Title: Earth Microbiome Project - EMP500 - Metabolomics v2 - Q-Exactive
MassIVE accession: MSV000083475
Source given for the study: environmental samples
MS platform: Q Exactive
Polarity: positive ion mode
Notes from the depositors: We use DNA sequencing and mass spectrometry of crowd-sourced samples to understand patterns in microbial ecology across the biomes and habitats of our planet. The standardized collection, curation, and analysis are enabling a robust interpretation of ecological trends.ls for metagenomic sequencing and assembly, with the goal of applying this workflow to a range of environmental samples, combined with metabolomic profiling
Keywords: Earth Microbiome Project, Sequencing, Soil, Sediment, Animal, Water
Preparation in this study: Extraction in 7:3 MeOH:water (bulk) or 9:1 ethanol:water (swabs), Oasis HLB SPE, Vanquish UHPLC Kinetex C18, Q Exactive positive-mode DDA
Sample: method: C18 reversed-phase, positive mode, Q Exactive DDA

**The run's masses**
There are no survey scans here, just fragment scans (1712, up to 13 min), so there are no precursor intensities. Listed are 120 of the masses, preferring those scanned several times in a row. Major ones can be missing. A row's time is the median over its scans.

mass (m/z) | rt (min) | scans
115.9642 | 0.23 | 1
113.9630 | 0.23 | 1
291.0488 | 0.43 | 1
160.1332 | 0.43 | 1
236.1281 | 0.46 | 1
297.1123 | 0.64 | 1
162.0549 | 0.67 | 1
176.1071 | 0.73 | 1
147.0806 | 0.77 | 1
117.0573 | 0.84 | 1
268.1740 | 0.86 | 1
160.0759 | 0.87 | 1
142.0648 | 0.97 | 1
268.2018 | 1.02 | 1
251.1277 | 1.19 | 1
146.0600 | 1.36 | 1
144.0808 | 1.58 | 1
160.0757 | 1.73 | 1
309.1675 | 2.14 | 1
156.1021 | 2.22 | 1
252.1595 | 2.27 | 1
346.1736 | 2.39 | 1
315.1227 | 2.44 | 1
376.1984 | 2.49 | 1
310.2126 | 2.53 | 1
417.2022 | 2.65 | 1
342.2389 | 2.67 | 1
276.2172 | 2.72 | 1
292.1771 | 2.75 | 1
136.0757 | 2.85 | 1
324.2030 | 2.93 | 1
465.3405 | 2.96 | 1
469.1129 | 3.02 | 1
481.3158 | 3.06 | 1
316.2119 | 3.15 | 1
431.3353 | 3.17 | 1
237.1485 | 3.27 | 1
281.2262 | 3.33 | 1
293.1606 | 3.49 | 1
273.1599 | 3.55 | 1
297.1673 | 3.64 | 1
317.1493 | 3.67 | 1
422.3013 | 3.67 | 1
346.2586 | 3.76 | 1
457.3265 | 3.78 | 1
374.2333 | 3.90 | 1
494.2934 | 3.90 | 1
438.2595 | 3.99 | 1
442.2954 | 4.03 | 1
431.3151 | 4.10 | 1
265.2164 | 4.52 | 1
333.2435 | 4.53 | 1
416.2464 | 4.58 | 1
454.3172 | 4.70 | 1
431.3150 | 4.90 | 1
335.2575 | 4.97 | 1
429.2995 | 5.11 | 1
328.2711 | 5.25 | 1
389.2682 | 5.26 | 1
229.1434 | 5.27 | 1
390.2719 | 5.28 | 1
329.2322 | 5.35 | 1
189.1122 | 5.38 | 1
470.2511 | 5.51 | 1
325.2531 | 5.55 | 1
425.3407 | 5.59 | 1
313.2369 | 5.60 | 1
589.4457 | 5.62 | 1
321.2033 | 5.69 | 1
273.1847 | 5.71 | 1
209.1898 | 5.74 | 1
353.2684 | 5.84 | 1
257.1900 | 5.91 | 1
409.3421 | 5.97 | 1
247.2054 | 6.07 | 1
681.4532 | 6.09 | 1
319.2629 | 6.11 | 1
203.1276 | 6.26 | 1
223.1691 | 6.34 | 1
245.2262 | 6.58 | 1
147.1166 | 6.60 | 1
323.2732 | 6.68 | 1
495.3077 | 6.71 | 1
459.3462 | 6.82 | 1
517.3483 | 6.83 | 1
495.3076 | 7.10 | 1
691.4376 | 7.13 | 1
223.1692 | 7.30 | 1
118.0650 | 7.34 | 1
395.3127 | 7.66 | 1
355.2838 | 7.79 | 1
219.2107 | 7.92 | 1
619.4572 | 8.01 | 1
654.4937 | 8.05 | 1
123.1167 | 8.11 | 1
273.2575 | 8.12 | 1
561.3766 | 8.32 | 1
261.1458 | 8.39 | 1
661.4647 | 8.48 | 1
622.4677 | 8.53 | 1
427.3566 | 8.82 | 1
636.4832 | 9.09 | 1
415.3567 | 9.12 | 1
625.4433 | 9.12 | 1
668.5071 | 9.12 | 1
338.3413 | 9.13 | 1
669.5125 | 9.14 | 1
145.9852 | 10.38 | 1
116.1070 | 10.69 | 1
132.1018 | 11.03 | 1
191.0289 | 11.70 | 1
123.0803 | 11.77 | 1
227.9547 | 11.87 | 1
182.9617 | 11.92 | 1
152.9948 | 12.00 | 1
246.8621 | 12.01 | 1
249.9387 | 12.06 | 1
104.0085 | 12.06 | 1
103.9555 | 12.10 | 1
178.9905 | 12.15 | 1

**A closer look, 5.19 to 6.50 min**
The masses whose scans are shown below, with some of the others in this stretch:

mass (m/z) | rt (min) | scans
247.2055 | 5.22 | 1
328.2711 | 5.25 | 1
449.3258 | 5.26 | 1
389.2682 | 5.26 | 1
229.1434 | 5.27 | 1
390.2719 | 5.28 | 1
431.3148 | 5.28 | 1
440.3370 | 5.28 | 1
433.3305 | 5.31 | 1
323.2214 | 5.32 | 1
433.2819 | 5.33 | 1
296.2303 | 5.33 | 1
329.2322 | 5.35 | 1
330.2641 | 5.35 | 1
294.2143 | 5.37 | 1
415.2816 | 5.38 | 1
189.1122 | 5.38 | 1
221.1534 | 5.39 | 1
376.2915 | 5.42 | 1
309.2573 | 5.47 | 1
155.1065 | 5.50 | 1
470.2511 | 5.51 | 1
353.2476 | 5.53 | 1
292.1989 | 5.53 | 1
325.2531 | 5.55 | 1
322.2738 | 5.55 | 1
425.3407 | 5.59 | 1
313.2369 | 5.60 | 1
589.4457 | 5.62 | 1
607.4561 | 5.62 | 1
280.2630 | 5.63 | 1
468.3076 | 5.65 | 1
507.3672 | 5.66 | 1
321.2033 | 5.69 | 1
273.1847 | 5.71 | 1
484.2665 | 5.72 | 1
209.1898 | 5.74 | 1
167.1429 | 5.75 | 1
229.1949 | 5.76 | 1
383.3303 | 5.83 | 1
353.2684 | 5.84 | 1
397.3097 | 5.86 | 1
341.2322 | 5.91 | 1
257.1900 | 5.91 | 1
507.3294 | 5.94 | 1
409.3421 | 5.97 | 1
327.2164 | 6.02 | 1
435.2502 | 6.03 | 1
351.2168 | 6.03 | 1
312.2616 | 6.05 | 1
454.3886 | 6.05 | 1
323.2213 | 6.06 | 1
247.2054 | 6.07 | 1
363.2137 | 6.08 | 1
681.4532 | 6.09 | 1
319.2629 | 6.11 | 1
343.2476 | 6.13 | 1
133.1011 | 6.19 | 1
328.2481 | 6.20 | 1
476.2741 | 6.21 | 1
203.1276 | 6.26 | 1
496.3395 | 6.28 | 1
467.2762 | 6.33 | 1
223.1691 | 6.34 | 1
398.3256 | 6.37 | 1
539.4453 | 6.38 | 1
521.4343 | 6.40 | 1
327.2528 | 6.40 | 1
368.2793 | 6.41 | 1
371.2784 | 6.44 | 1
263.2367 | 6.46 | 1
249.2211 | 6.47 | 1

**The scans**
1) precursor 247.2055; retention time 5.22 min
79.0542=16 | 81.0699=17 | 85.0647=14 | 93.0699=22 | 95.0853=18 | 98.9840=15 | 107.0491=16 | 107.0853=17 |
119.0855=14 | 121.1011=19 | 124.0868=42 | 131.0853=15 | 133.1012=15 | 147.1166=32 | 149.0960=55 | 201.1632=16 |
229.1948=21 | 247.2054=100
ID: Tentatively the lipid FA 17:3 (C17H28O2, [M+H-H2O]+). (p = 0.51).
Peaks:
- 79.0542 C6H7+
- 81.0699 C6H9+
- 85.0647 C5H9O+
- 93.0699 C7H9+
- 95.0853 C7H11+
- 107.0491 C7H7O+
- 107.0853 C8H11+
- 119.0855 C9H11+
- 131.0853 C10H11+
- 149.0960 C10H13O+
- 201.1632 C15H21+
- 229.1948 C17H25+
- 247.2054 C17H27O+ (precursor)

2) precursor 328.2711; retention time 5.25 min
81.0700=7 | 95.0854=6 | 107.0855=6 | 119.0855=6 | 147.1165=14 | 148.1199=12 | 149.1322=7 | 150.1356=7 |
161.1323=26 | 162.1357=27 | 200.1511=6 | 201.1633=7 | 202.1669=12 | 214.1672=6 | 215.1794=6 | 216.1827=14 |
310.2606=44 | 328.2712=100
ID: Best ion formula, uncertain: C23H35O+. What was isolated is the M+1 isotope of that ion.

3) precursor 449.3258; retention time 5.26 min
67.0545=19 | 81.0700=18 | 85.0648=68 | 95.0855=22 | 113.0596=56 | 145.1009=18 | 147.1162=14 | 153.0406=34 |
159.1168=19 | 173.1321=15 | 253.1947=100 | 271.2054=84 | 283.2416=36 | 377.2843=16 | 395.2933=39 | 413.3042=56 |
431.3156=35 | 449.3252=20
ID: Best ion formula, uncertain: C27H45O5+. (p = 0.59).
Peaks:
- 67.0545 C5H7+
- 81.0700 C6H9+
- 85.0648 C5H9O+
- 95.0855 C7H11+
- 113.0596 C6H9O2+
- 145.1009 C11H13+
- 159.1168 C12H15+
- 173.1321 C13H17+
- 271.2054 C19H27O+
- 283.2416 C21H31+
- 377.2843 C27H37O+
- 395.2933 C27H39O2+
- 413.3042 C27H41O3+
- 431.3156 C27H43O4+
- 449.3252 C27H45O5+ (precursor)

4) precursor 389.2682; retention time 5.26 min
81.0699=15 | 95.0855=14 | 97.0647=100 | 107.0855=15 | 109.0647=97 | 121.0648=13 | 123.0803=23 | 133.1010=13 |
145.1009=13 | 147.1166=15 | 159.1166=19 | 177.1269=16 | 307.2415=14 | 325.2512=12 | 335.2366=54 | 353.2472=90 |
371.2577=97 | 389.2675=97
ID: [M+H]+ of C24H36O4; a weak lead is 12beta-Hydroxy-3-oxochol-4-en-24-oic Acid, CC(CCC(=O)O)C1CCC2C3CCC4=CC(=O)CCC4(C)C3CC(O)C12C or something close to it. (p = 0.51). Class: Steroids and steroid derivatives.
Ranked candidates for C24H36O4 [M+H]+:
- 12beta-Hydroxy-3-oxochol-4-en-24-oic Acid, CC(CCC(=O)O)C1CCC2C3CCC4=CC(=O)CCC4(C)C3CC(O)C12C, p=34%
- 6beta-Hydroxy-3-oxochol-4-en-24-oic Acid, CC(CCC(=O)O)C1CCC2C3CC(O)C4=CC(=O)CCC4(C)C3CCC12C, p=5%
- other, p=61%
Peaks:
- 81.0699 C6H9+
- 95.0855 C7H11+
- 97.0647 C6H9O+
- 107.0855 C8H11+
- 109.0647 C7H9O+
- 121.0648 C8H9O+
- 123.0803 C8H11O+
- 145.1009 C11H13+
- 159.1166 C12H15+
- 177.1269 C12H17O+
- 307.2415 C23H31+
- 335.2366 C24H31O+
- 353.2472 C24H33O2+
- 371.2577 C24H35O3+
- 389.2675 C24H37O4+ (precursor)

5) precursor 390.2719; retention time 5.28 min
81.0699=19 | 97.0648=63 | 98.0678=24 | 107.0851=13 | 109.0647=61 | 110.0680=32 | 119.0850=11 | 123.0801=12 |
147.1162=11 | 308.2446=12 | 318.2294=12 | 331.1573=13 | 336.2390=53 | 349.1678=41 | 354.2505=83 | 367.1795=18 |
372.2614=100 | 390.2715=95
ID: Ion formula C24H37O4+; adduct and structure open. What was isolated is the M+1 isotope of that ion.

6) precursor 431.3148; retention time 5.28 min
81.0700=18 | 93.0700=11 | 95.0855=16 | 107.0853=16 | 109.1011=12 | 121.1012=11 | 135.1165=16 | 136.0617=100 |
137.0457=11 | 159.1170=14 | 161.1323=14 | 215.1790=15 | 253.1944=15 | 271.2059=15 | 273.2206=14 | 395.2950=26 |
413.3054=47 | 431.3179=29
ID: Ion formula C27H43O4+; adduct and structure open. (p = 0.99). Class: Steroids and steroid derivatives.
Peaks:
- 81.0700 C6H9+
- 93.0700 C7H9+
- 95.0855 C7H11+
- 107.0853 C8H11+
- 109.1011 C8H13+
- 159.1170 C12H15+
- 161.1323 C12H17+
- 215.1790 C16H23+
- 253.1944 C19H25+
- 271.2059 C19H27O+
- 273.2206 C19H29O+
- 395.2950 C27H39O2+
- 413.3054 C27H41O3+
- 431.3179 C27H43O4+ (precursor)

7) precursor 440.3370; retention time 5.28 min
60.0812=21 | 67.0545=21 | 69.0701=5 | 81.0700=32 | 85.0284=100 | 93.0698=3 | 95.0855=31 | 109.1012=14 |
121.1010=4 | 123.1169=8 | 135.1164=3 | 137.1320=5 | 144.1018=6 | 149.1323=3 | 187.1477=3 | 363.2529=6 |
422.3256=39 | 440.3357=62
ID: Fragments are those of a acylcarnitine. Mass fits CAR 18:2;O, C25H45NO5, as [M+H]+.
Peaks:
- 60.0812 C3H10N+
- 67.0545 C5H7+
- 69.0701 C5H9+
- 81.0700 C6H9+
- 85.0284 C4H5O2+
- 95.0855 C7H11+
- 109.1012 C8H13+
- 123.1169 C9H15+
- 137.1320 C10H17+
- 144.1018 C7H14NO2+
- 363.2529 C22H35O4+
- 422.3256 C25H44NO4+
- 440.3357 C25H46NO5+ (precursor)

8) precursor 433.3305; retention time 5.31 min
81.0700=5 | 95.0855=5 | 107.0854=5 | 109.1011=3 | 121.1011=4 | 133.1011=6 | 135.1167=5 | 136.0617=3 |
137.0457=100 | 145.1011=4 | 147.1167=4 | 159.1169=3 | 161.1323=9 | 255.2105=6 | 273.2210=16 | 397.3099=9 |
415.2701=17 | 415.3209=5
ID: Ion formula C27H45O4+; adduct and structure open. Much of the strong signal is not assigned to this ion.

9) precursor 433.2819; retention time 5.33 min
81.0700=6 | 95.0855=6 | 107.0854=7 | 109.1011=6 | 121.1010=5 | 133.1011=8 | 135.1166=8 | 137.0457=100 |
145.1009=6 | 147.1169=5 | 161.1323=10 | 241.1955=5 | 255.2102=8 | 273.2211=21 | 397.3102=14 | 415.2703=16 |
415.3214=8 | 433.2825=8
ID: Ion C23H37N4O4+, likely [M+H]+ of C23H36N4O4; structure open. A better scan would help confirm this. (p = 0.72).
Peaks:
- 81.0700 C6H9+
- 95.0855 C7H11+
- 107.0854 C8H11+
- 109.1011 C8H13+
- 137.0457 C5H5N4O+
- 145.1009 C11H13+
- 161.1323 C12H17+
- 241.1955 C18H25+
- 255.2102 C19H27+
- 273.2211 C19H29O+
- 415.2703 C23H35N4O3+
- 433.2825 C23H37N4O4+ (precursor)

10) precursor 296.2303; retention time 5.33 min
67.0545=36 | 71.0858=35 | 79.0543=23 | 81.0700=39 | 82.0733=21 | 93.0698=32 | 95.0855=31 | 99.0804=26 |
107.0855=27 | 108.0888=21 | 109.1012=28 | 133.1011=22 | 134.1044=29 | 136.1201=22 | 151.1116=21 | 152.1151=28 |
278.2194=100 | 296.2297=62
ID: Ion formula C18H31O3+; adduct and structure open. What was isolated is the M+1 isotope of that ion. (p = 0.98)

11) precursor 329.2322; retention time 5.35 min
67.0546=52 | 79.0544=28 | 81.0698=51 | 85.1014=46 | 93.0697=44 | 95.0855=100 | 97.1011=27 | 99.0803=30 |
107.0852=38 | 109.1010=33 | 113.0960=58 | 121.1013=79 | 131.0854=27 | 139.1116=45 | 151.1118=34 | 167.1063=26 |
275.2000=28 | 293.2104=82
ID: Tentatively the lipid FA 18:1;O4 (C18H34O6, [M+H-H2O]+). (p = 0.59).
Peaks:
- 67.0546 C5H7+
- 79.0544 C6H7+
- 81.0698 C6H9+
- 85.1014 C6H13+
- 93.0697 C7H9+
- 95.0855 C7H11+
- 97.1011 C7H13+
- 99.0803 C6H11O+
- 107.0852 C8H11+
- 109.1010 C8H13+
- 113.0960 C7H13O+
- 131.0854 C10H11+
- 139.1116 C9H15O+
- 151.1118 C10H15O+
- 167.1063 C10H15O2+
- 275.2000 C18H27O2+
- 293.2104 C18H29O3+

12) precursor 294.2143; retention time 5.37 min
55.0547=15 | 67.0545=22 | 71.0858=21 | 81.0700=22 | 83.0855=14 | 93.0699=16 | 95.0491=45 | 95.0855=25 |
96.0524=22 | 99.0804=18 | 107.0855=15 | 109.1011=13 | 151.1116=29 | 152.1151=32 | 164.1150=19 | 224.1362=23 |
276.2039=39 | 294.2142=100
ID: Ion formula C18H29O3+; adduct and structure open. (p = 0.98) Class: Fatty Acyls. What was isolated is the M+1 isotope of that ion.

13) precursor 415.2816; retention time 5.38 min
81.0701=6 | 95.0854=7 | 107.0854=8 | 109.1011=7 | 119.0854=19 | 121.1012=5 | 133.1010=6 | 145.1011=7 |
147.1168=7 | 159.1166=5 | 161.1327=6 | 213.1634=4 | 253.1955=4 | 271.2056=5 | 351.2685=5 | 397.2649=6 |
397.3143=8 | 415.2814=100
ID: Small ions: 161.1327 C12H17+, 159.1166 C12H15+, 145.1011 C11H13+, 119.0854 C9H11+, 109.1011 C8H13+, 107.0854 C8H11+, 95.0854 C7H11+, 81.0701 C6H9+.

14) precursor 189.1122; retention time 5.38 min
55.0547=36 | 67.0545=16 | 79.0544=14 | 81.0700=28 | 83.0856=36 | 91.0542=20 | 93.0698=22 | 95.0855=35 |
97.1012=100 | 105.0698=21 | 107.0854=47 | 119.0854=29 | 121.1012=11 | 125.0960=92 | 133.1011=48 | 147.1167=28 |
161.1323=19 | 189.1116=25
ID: Ion formula C9H17O4+; adduct and structure open. (p = 1.00). Class: Fatty Acyls.
Peaks:
- 55.0547 C4H7+
- 67.0545 C5H7+
- 79.0544 C6H7+
- 81.0700 C6H9+
- 83.0856 C6H11+
- 91.0542 C7H7+
- 93.0698 C7H9+
- 95.0855 C7H11+
- 97.1012 C7H13+
- 105.0698 C8H9+
- 107.0854 C8H11+
- 125.0960 C8H13O+
- 189.1116 C9H17O4+ (precursor)

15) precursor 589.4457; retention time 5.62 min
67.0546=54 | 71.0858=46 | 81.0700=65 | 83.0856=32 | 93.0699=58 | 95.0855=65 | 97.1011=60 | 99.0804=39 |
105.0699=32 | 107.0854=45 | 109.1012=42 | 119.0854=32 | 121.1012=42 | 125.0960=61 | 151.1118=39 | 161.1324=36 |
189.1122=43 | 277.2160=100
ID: Ion formula C36H61O6+; adduct and structure open. (p = 0.99).
Peaks:
- 67.0546 C5H7+
- 71.0858 C5H11+
- 81.0700 C6H9+
- 83.0856 C6H11+
- 93.0699 C7H9+
- 95.0855 C7H11+
- 97.1011 C7H13+
- 99.0804 C6H11O+
- 105.0699 C8H9+
- 107.0854 C8H11+
- 109.1012 C8H13+
- 119.0854 C9H11+
- 125.0960 C8H13O+
- 151.1118 C10H15O+
- 161.1324 C12H17+
- 189.1122 C9H17O4+
- 277.2160 C18H29O2+

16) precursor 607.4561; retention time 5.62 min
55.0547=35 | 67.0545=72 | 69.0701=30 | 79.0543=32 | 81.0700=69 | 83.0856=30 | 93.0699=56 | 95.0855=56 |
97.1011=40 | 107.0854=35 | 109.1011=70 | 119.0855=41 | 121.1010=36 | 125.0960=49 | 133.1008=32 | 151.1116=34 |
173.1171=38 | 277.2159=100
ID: Ion formula C36H63O7+; adduct and structure open. This ion alone may not settle the call. (p = 0.96).
Peaks:
- 55.0547 C4H7+
- 67.0545 C5H7+
- 69.0701 C5H9+
- 79.0543 C6H7+
- 81.0700 C6H9+
- 83.0856 C6H11+
- 93.0699 C7H9+
- 95.0855 C7H11+
- 97.1011 C7H13+
- 107.0854 C8H11+
- 109.1011 C8H13+
- 119.0855 C9H11+
- 125.0960 C8H13O+
- 151.1116 C10H15O+
- 173.1171 C9H17O3+
- 277.2159 C18H29O2+

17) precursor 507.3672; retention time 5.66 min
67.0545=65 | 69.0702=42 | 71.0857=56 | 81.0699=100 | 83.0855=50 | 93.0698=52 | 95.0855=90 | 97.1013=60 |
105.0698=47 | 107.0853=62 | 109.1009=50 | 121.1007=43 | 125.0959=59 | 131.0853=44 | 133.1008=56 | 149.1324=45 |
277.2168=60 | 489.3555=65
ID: Ion formula C30H51O6+; adduct and structure open. (p = 0.99).
Peaks:
- 67.0545 C5H7+
- 69.0702 C5H9+
- 71.0857 C5H11+
- 81.0699 C6H9+
- 83.0855 C6H11+
- 93.0698 C7H9+
- 95.0855 C7H11+
- 97.1013 C7H13+
- 105.0698 C8H9+
- 107.0853 C8H11+
- 109.1009 C8H13+
- 125.0959 C8H13O+
- 131.0853 C10H11+
- 149.1324 C11H17+
- 277.2168 C18H29O2+

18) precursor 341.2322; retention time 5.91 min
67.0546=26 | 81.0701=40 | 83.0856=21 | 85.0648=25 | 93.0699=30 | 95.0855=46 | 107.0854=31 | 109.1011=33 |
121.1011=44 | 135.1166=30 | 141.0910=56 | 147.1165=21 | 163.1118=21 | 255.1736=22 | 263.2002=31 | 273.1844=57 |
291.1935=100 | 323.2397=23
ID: Ion formula C19H33O5+; adduct and structure open. This ion alone may not settle the call. (p = 0.98).
Peaks:
- 67.0546 C5H7+
- 81.0701 C6H9+
- 83.0856 C6H11+
- 85.0648 C5H9O+
- 93.0699 C7H9+
- 95.0855 C7H11+
- 107.0854 C8H11+
- 109.1011 C8H13+
- 141.0910 C8H13O2+
- 163.1118 C11H15O+
- 255.1736 C18H23O+
- 263.2002 C17H27O2+
- 273.1844 C18H25O2+

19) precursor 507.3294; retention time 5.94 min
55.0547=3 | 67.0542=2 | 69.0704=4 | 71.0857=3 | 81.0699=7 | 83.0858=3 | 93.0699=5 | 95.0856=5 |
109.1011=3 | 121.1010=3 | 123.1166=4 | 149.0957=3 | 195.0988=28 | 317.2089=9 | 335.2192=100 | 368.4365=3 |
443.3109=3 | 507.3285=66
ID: Small ions: 95.0856 C7H11+, 93.0699 C7H9+, 81.0699 C6H9+. Tentative formulas, best first: C27H48NaO7+ 0.14.

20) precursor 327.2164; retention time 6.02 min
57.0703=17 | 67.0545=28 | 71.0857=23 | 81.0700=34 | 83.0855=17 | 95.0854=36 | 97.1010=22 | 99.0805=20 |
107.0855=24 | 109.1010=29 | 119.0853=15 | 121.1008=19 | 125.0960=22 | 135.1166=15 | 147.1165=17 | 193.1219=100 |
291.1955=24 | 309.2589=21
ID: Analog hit: FA 18:3;O | [M+H]+ | delta +31.9898 | +O2. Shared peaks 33, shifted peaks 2. That gives C18H30O5 ([M+H]+). The formula is firmer than the structure.
Peaks:
- 57.0703 C4H9+
- 67.0545 C5H7+
- 71.0857 C5H11+
- 81.0700 C6H9+
- 83.0855 C6H11+
- 95.0854 C7H11+
- 97.1010 C7H13+
- 99.0805 C6H11O+
- 107.0855 C8H11+
- 109.1010 C8H13+
- 119.0853 C9H11+
- 125.0960 C8H13O+
- 193.1219 C12H17O2+

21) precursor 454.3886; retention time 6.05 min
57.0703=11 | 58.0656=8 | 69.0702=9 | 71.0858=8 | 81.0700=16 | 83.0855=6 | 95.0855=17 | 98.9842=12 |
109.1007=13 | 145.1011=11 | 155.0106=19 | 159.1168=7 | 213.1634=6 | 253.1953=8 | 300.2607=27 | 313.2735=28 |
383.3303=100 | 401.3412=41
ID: Ion formula C27H52NO4+; adduct and structure open. (p = 1.00). Class: Steroids and steroid derivatives.
Peaks:
- 57.0703 C4H9+
- 69.0702 C5H9+
- 71.0858 C5H11+
- 81.0700 C6H9+
- 83.0855 C6H11+
- 95.0855 C7H11+
- 109.1007 C8H13+
- 145.1011 C11H13+
- 159.1168 C12H15+
- 213.1634 C16H21+
- 313.2735 C19H37O3+
- 383.3303 C27H43O+
- 401.3412 C27H45O2+

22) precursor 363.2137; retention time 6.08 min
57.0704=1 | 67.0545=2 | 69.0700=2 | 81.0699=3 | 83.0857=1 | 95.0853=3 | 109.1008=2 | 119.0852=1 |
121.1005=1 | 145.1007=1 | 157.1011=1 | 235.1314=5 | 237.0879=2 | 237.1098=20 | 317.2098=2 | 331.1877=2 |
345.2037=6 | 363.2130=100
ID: Ion C19H32NaO5+, likely [M+Na]+ of C19H32O5; structure open. (p = 0.92).
Peaks:
- 57.0704 C4H9+
- 67.0545 C5H7+
- 69.0700 C5H9+
- 81.0699 C6H9+
- 83.0857 C6H11+
- 95.0853 C7H11+
- 109.1008 C8H13+
- 119.0852 C9H11+
- 145.1007 C11H13+
- 157.1011 C12H13+
- 237.1098 C11H18NaO4+
- 331.1877 C18H28NaO4+
- 345.2037 C19H30NaO4+
- 363.2130 C19H32NaO5+ (precursor)

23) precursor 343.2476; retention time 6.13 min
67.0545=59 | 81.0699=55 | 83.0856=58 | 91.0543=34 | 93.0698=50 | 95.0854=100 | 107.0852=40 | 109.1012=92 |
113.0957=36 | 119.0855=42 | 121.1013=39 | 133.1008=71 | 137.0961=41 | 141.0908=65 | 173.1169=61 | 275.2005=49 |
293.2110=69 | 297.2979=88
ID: Ion formula C19H35O5+; adduct and structure open. This ion alone may not settle the call. (p = 0.98).
Peaks:
- 67.0545 C5H7+
- 81.0699 C6H9+
- 83.0856 C6H11+
- 91.0543 C7H7+
- 93.0698 C7H9+
- 95.0854 C7H11+
- 107.0852 C8H11+
- 109.1012 C8H13+
- 113.0957 C7H13O+
- 119.0855 C9H11+
- 137.0961 C9H13O+
- 141.0908 C8H13O2+
- 173.1169 C9H17O3+
- 275.2005 C18H27O2+
- 293.2110 C18H29O3+

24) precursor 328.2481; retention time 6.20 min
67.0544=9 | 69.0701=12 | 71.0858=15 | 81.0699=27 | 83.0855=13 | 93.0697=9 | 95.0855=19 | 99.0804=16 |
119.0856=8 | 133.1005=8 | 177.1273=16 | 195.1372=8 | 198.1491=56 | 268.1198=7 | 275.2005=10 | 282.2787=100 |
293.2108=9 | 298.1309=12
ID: Best ion formula, uncertain: C18H34NO4+. (p = 0.84).
Peaks:
- 67.0544 C5H7+
- 69.0701 C5H9+
- 71.0858 C5H11+
- 81.0699 C6H9+
- 83.0855 C6H11+
- 93.0697 C7H9+
- 95.0855 C7H11+
- 99.0804 C6H11O+
- 119.0856 C9H11+
- 177.1273 C12H17O+
- 195.1372 C12H19O2+
- 198.1491 C11H20NO2+
- 275.2005 C18H27O2+
- 293.2108 C18H29O3+

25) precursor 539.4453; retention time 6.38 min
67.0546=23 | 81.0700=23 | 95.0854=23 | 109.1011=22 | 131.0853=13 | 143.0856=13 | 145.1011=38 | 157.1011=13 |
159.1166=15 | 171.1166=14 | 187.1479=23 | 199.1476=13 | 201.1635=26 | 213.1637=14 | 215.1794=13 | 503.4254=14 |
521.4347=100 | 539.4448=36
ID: Best ion formula, uncertain: C36H59O3+. (p = 0.78).
Peaks:
- 67.0546 C5H7+
- 81.0700 C6H9+
- 95.0854 C7H11+
- 109.1011 C8H13+
- 131.0853 C10H11+
- 143.0856 C11H11+
- 145.1011 C11H13+
- 157.1011 C12H13+
- 159.1166 C12H15+
- 171.1166 C13H15+
- 187.1479 C14H19+
- 199.1476 C15H19+
- 201.1635 C15H21+
- 213.1637 C16H21+
- 215.1794 C16H23+
- 503.4254 C36H55O+
- 521.4347 C36H57O2+
- 539.4448 C36H59O3+ (precursor)

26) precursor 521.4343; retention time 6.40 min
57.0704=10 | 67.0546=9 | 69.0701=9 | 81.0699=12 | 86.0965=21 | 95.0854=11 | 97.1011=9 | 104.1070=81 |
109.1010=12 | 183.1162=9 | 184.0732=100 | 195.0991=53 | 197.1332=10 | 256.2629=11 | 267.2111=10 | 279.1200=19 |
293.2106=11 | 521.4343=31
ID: Small ions: 109.1010 C8H13+, 104.1070 C5H14NO+, 97.1011 C7H13+, 95.0854 C7H11+, 86.0965 C5H12N+, 81.0699 C6H9+, 69.0701 C5H9+, 67.0546 C5H7+.

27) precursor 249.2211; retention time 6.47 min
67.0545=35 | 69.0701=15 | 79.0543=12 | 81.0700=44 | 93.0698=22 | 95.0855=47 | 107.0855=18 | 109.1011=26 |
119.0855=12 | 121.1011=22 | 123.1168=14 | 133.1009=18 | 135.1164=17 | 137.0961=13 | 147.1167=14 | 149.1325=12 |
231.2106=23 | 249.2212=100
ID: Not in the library, but it fragments like b-Caryophyllene oxide (C=C1CCC2OC2(C)CCC2C1CC2(C)C) offset by +28.0313 = +C2H4. 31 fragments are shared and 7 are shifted. So [M+H]+ of C17H28O.
Peaks:
- 67.0545 C5H7+
- 69.0701 C5H9+
- 79.0543 C6H7+
- 81.0700 C6H9+
- 93.0698 C7H9+
- 95.0855 C7H11+
- 107.0855 C8H11+
- 109.1011 C8H13+
- 119.0855 C9H11+
- 123.1168 C9H15+
- 137.0961 C9H13O+
- 149.1325 C11H17+
- 231.2106 C17H27+
- 249.2212 C17H29O+ (precursor)

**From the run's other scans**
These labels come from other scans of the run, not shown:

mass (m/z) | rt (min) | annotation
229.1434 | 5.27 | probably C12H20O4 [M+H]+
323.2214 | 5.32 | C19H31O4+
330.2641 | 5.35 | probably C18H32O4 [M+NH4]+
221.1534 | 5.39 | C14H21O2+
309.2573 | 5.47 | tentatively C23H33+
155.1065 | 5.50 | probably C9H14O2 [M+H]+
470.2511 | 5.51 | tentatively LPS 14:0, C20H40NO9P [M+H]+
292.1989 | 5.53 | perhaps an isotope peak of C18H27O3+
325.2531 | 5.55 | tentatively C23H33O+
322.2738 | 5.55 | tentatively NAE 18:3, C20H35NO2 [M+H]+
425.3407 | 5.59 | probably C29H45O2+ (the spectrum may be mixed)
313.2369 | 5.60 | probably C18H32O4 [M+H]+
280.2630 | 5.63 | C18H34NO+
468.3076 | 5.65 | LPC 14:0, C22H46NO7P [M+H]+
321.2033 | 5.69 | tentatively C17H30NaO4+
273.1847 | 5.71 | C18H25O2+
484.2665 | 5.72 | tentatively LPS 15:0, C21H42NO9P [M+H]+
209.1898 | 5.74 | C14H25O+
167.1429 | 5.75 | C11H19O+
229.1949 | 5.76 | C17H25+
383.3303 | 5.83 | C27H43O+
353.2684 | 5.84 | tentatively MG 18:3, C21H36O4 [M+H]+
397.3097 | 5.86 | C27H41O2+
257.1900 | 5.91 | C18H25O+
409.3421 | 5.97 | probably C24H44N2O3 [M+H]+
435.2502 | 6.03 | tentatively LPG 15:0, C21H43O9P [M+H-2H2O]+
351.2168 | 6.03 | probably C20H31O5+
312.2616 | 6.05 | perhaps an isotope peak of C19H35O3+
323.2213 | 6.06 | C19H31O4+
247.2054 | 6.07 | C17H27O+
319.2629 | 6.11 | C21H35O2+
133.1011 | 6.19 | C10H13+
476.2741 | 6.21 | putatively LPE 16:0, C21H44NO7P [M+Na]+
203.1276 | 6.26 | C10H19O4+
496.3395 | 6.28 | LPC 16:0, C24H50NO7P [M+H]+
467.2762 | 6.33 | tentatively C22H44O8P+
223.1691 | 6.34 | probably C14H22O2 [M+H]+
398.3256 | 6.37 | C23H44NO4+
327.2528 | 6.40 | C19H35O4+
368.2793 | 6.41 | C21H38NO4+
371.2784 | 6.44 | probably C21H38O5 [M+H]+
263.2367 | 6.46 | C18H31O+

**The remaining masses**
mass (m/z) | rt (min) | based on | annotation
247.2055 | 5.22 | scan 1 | tentatively FA 17:3, C17H28O2 [M+H-H2O]+
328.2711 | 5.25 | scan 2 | perhaps an isotope peak of C23H35O+
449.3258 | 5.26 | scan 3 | tentatively C27H45O5+
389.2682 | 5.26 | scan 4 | tentatively 12beta-Hydroxy-3-oxochol-4-en-24-oic Acid or an isomer, C24H36O4 [M+H]+
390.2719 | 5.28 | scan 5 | perhaps an isotope peak of C24H37O4+
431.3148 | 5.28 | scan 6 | C27H43O4+
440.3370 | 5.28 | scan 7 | CAR 18:2;O, C25H45NO5 [M+H]+
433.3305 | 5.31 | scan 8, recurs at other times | probably C27H45O4+ (the spectrum may be mixed) (perhaps background, or a peak's tail)
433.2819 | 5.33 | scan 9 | probably C23H36N4O4 [M+H]+
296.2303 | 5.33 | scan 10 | perhaps an isotope peak of C18H31O3+
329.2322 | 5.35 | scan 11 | tentatively FA 18:1;O4, C18H34O6 [M+H-H2O]+
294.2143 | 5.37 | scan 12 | perhaps an isotope peak of C18H29O3+
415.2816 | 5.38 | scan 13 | unlabelled
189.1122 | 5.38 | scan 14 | C9H17O4+
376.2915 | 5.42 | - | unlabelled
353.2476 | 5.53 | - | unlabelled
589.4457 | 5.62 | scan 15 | C36H61O6+
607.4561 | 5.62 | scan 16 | probably C36H63O7+
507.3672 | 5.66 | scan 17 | C30H51O6+
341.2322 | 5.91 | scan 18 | probably C19H33O5+
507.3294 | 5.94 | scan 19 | unlabelled
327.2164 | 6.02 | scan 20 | probably C18H30O5 [M+H]+
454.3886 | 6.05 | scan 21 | C27H52NO4+
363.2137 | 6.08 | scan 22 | probably C19H32O5 [M+Na]+
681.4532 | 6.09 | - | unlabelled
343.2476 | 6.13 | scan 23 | probably C19H35O5+
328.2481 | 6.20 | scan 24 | tentatively C18H34NO4+
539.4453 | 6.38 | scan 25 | tentatively C36H59O3+
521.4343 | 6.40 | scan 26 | unlabelled
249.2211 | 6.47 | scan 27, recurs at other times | probably C17H28O [M+H]+ (perhaps background, or a peak's tail)